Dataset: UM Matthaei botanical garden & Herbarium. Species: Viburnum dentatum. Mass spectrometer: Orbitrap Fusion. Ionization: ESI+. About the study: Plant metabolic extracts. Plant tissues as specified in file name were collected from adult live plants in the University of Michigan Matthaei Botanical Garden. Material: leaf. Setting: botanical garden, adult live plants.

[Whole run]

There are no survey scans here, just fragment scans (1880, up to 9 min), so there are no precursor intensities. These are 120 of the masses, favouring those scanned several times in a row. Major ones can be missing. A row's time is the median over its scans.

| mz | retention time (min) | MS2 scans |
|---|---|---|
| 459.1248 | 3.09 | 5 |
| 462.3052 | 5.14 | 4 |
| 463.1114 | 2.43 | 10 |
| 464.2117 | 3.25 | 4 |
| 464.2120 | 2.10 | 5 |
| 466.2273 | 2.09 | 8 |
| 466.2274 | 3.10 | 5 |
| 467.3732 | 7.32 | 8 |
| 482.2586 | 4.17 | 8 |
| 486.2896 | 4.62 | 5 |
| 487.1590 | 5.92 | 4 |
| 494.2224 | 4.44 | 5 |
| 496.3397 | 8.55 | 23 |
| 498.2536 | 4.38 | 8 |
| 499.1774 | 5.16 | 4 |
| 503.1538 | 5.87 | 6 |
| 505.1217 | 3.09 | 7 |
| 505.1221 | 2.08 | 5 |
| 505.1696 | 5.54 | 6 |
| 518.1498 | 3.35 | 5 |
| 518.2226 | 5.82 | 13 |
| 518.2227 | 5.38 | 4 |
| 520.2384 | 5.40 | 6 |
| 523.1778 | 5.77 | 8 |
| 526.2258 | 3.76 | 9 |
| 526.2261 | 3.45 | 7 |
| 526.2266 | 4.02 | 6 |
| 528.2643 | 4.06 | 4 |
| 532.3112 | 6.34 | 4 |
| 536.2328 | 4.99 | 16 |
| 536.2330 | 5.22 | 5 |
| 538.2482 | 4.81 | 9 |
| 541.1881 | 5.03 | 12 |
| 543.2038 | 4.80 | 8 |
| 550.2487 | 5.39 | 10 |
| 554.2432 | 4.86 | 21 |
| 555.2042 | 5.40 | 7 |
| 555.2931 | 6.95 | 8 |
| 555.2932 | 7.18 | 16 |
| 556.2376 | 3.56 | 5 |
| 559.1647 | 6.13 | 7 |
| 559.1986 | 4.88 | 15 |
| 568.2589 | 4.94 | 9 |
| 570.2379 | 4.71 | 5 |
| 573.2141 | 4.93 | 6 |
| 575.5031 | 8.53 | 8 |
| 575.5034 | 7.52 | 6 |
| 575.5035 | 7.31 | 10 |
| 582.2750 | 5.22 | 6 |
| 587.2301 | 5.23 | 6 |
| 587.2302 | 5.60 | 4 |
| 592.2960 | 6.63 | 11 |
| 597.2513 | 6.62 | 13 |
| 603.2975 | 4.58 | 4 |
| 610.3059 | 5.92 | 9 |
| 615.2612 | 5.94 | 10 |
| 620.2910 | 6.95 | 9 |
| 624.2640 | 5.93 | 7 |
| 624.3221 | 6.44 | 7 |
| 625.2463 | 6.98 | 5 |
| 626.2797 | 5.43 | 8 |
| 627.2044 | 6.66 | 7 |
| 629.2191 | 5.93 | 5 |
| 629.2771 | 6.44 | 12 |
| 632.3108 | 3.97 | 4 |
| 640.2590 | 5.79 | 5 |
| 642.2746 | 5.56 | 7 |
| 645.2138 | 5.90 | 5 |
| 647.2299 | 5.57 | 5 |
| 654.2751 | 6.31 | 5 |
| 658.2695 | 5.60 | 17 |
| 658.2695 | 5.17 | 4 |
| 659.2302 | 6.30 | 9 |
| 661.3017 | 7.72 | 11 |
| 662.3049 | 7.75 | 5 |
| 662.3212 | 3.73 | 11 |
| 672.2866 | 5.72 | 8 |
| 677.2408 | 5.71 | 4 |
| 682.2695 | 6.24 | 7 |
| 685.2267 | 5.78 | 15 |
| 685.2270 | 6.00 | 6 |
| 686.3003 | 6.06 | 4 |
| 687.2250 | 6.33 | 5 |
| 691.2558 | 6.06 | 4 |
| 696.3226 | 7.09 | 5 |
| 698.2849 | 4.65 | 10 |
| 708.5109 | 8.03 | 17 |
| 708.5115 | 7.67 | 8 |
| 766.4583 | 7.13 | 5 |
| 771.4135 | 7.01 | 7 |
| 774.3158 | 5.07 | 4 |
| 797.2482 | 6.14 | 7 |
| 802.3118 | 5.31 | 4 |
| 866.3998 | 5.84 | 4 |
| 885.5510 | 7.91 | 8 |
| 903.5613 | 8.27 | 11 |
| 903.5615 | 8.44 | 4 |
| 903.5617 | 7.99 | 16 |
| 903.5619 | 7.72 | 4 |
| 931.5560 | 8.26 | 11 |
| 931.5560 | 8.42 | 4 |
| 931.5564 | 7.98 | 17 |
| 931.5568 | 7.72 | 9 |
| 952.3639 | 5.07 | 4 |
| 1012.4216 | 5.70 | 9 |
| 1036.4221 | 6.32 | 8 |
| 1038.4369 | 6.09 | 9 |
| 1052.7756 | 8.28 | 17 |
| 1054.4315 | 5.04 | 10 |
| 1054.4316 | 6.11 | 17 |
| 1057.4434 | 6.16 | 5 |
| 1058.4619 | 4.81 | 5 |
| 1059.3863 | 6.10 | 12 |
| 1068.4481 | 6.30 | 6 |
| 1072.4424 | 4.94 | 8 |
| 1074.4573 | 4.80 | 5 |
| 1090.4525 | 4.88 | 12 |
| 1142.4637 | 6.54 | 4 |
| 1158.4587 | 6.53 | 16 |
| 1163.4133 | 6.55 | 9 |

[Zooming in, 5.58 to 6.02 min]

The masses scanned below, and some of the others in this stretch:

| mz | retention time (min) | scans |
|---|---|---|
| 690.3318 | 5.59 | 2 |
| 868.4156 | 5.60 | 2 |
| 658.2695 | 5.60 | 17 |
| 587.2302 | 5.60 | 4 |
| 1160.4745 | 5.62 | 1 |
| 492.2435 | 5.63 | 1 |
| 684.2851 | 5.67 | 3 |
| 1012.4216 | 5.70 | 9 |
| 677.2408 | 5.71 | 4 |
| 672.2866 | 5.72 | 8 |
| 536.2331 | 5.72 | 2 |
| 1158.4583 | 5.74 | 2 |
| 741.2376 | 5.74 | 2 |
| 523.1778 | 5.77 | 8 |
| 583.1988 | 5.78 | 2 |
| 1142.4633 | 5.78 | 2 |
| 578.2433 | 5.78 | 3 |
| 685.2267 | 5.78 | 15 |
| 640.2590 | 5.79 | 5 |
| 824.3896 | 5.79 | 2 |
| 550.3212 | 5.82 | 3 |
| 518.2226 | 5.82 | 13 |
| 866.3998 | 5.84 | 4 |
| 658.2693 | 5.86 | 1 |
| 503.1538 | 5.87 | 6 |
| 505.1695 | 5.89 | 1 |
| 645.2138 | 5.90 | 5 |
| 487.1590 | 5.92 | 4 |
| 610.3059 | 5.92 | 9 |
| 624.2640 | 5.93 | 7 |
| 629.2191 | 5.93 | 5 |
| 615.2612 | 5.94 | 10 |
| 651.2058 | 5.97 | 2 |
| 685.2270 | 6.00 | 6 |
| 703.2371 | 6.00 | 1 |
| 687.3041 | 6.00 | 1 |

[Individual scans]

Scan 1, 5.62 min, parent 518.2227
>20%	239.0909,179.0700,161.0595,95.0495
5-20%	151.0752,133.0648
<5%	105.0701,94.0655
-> Assigned ions: 239.0909 C12H15O5+, 95.0495 C6H7O+. Ion formula C23H36NO12+; adduct and structure open. (p = 0.96) Class: Prenol lipids.

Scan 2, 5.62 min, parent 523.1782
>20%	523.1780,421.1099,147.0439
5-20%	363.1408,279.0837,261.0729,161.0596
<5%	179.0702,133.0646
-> Peaks explained: 421.1099 C18H22NaO10+, 147.0439 C9H7O2+. Ion C23H32NaO12+, likely [M+Na]+ of C23H32O12; structure open. (p = 1.00) Class: Prenol lipids.

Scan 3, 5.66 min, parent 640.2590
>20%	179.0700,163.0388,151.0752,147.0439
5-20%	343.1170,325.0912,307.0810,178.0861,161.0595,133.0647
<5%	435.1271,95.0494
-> Fragments: 163.0388 C9H7O3+, 147.0439 C9H7O2+. Ion C30H42NO14+, likely [M+NH4]+ of C30H38O14; structure open. (p = 0.94) Class: Prenol lipids.

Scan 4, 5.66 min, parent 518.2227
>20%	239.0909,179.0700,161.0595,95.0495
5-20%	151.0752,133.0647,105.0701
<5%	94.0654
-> Comes out with scan 2, and the two masses fit one molecule, C23H32O12, as [M+Na]+ there and [M+NH4]+ here. So this ion is probably C23H36NO12+.

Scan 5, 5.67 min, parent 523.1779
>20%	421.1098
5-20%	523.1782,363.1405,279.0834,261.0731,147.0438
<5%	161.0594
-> Fragments: 421.1098 C18H22NaO10+, 363.1405 C17H24NaO7+, 279.0834 C12H16NaO6+, 261.0731 C12H14NaO5+. Ion C23H32NaO12+, likely [M+Na]+ of C23H32O12; structure open. (p = 1.00) Class: Prenol lipids.

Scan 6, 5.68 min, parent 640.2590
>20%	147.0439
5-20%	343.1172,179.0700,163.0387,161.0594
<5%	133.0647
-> Fragments: 343.1172 C19H19O6+, 163.0387 C9H7O3+, 147.0439 C9H7O2+, 133.0647 C9H9O+. Ion C30H42NO14+, likely [M+NH4]+ of C30H38O14; structure open. (p = 0.99) Class: Prenol lipids.

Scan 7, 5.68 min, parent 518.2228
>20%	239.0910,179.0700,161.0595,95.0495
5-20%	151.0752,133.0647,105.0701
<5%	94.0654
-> Comes out with scan 2, and the two masses fit one molecule, C23H32O12, as [M+Na]+ there and [M+NH4]+ here. That would make the ion C23H36NO12+.

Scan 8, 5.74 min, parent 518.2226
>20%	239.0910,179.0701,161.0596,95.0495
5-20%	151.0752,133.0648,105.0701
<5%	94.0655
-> Elutes with scan 2, and the two masses fit one molecule, C23H32O12, as [M+Na]+ there and [M+NH4]+ here. That would make the ion C23H36NO12+.

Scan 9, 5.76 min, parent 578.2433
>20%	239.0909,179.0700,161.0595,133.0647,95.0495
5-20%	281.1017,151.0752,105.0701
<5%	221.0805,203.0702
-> Peaks explained: 239.0909 C12H15O5+, 95.0495 C6H7O+. Ion C25H40NO14+, likely [M+NH4]+ of C25H36O14; structure open. (p = 0.99).
Chance of each structure for C25H36O14 [M+NH4]+: CC(=O)OCC1(O)C(OC(C)=O)CC2C(COC3OC(CO)C(O)C(O)C3=O)=COC(OC(=O)CC(C)C)C21 (in silico): 0.13; something else: 0.87

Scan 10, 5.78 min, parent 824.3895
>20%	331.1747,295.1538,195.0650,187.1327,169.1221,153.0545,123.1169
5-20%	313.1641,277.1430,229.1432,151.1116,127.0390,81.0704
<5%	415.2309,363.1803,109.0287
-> Fragments with one fitting formula: 169.1221 C10H17O2+, 153.0545 C8H9O3+, 151.1116 C10H15O+, 127.0390 C6H7O3+, 123.1169 C9H15+. Formula: undetermined. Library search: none.

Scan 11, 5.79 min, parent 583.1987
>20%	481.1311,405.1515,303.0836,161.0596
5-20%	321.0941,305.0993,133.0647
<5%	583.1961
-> Elutes with scan 9, and the two masses fit one molecule, C25H36O14, as [M+NH4]+ there and [M+Na]+ here. That would make the ion C25H36NaO14+.

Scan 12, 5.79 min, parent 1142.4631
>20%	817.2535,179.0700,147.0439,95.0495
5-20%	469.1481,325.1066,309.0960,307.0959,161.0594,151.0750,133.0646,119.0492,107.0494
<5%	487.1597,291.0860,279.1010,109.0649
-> Fragments with one fitting formula: 107.0494 C7H7O+, 95.0495 C6H7O+. Formula: undetermined. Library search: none.

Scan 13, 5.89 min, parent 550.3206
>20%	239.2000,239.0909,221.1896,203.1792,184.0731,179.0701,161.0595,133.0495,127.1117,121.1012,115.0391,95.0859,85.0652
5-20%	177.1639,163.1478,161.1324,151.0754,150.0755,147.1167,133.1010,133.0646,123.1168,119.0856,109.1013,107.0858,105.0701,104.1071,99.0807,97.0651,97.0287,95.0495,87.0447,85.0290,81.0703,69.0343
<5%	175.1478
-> Fragments with one fitting formula: 127.1117 C8H15O+, 121.1012 C9H13+, 115.0391 C5H7O3+, 95.0859 C7H11+, 85.0652 C5H9O+. Formula: undetermined. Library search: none.

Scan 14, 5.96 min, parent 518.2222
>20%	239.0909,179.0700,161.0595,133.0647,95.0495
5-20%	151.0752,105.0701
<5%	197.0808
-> This mass peaks at the same time as that of scan 2, and together they fit one molecule, C23H32O12, as [M+Na]+ there and [M+NH4]+ here. So this ion is probably C23H36NO12+.

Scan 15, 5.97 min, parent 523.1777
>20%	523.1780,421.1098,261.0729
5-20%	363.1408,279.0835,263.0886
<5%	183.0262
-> Assigned ions: 421.1098 C18H22NaO10+, 279.0835 C12H16NaO6+, 263.0886 C12H16NaO5+, 261.0729 C12H14NaO5+. Ion C23H32NaO12+, likely [M+Na]+ of C23H32O12; structure open. (p = 1.00) Class: Prenol lipids.

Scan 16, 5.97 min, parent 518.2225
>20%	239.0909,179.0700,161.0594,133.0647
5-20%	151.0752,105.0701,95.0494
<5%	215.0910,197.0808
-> This mass peaks at the same time as that of scan 2, and the two masses fit one molecule, C23H32O12, as [M+Na]+ there and [M+NH4]+ here. That would make the ion C23H36NO12+.

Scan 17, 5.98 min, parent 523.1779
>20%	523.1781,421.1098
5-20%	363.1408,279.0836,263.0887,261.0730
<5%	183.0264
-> Assigned product ions: 421.1098 C18H22NaO10+, 279.0836 C12H16NaO6+, 261.0730 C12H14NaO5+. Ion C23H32NaO12+, likely [M+Na]+ of C23H32O12; structure open. (p = 1.00) Class: Prenol lipids.

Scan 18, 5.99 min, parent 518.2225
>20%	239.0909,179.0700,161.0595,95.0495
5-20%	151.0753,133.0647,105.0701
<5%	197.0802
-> This mass peaks at the same time as that of scan 2, and the two masses fit one molecule, C23H32O12, as [M+Na]+ there and [M+NH4]+ here. The ion is then C23H36NO12+.

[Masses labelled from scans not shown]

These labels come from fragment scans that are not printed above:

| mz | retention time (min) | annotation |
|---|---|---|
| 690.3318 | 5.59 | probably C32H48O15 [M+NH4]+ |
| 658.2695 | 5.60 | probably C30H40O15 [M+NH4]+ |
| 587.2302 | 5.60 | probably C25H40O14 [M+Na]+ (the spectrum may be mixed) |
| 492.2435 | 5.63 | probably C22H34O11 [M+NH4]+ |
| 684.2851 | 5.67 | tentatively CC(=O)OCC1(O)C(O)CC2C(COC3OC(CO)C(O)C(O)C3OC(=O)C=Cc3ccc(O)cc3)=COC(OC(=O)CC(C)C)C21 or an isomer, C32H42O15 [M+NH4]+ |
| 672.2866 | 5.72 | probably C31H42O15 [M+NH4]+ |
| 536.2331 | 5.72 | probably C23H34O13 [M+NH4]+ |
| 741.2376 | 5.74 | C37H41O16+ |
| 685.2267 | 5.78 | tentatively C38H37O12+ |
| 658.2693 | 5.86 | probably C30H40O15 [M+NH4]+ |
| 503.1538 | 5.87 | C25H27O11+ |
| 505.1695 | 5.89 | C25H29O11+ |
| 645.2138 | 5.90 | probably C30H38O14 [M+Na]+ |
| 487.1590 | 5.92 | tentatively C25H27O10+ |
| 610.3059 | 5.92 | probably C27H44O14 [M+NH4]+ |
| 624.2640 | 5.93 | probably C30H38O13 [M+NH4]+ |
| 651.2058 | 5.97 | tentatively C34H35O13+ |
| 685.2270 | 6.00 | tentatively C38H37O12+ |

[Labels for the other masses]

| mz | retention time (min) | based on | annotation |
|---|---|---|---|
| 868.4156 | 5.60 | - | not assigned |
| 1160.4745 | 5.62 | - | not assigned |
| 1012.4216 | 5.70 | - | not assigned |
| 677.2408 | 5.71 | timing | probably [M+Na]+ of the molecule that gives 672.2866 (C31H42O15) |
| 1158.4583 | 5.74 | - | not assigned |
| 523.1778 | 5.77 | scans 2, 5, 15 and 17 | probably C23H32O12 [M+Na]+ |
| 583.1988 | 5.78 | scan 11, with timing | probably [M+Na]+ of the molecule that gives 578.2433 (C25H36O14) |
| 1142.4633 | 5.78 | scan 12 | not assigned |
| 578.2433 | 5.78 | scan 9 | probably C25H36O14 [M+NH4]+ |
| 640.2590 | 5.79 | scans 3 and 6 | probably C30H38O14 [M+NH4]+ |
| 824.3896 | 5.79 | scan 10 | not assigned |
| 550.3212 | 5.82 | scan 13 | not assigned |
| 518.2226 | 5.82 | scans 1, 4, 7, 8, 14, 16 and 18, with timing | probably [M+NH4]+ of the molecule that gives 523.1778 (C23H32O12) |
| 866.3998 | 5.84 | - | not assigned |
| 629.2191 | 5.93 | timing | probably [M+Na]+ of the molecule that gives 624.2640 (C30H38O13) |
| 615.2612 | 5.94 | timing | probably [M+Na]+ of the molecule that gives 610.3059 (C27H44O14) |
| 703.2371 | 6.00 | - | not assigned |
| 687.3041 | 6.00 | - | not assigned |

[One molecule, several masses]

- At 5.72 min, 2 masses probably come from one molecule, C31H42O15: 672.2866 [M+NH4]+ and 677.2408 [M+Na]+.
- At 5.77 min, 2 masses probably come from one molecule, C23H32O12: 523.1778 [M+Na]+ and 518.2226 [M+NH4]+.
- At 5.78 min, 2 masses probably come from one molecule, C25H36O14: 578.2433 [M+NH4]+ and 583.1988 [M+Na]+.
- At 5.92 min, 2 masses probably come from one molecule, C27H44O14: 610.3059 [M+NH4]+ and 615.2612 [M+Na]+.
- At 5.93 min, 2 masses probably come from one molecule, C30H38O13: 624.2640 [M+NH4]+ and 629.2191 [M+Na]+.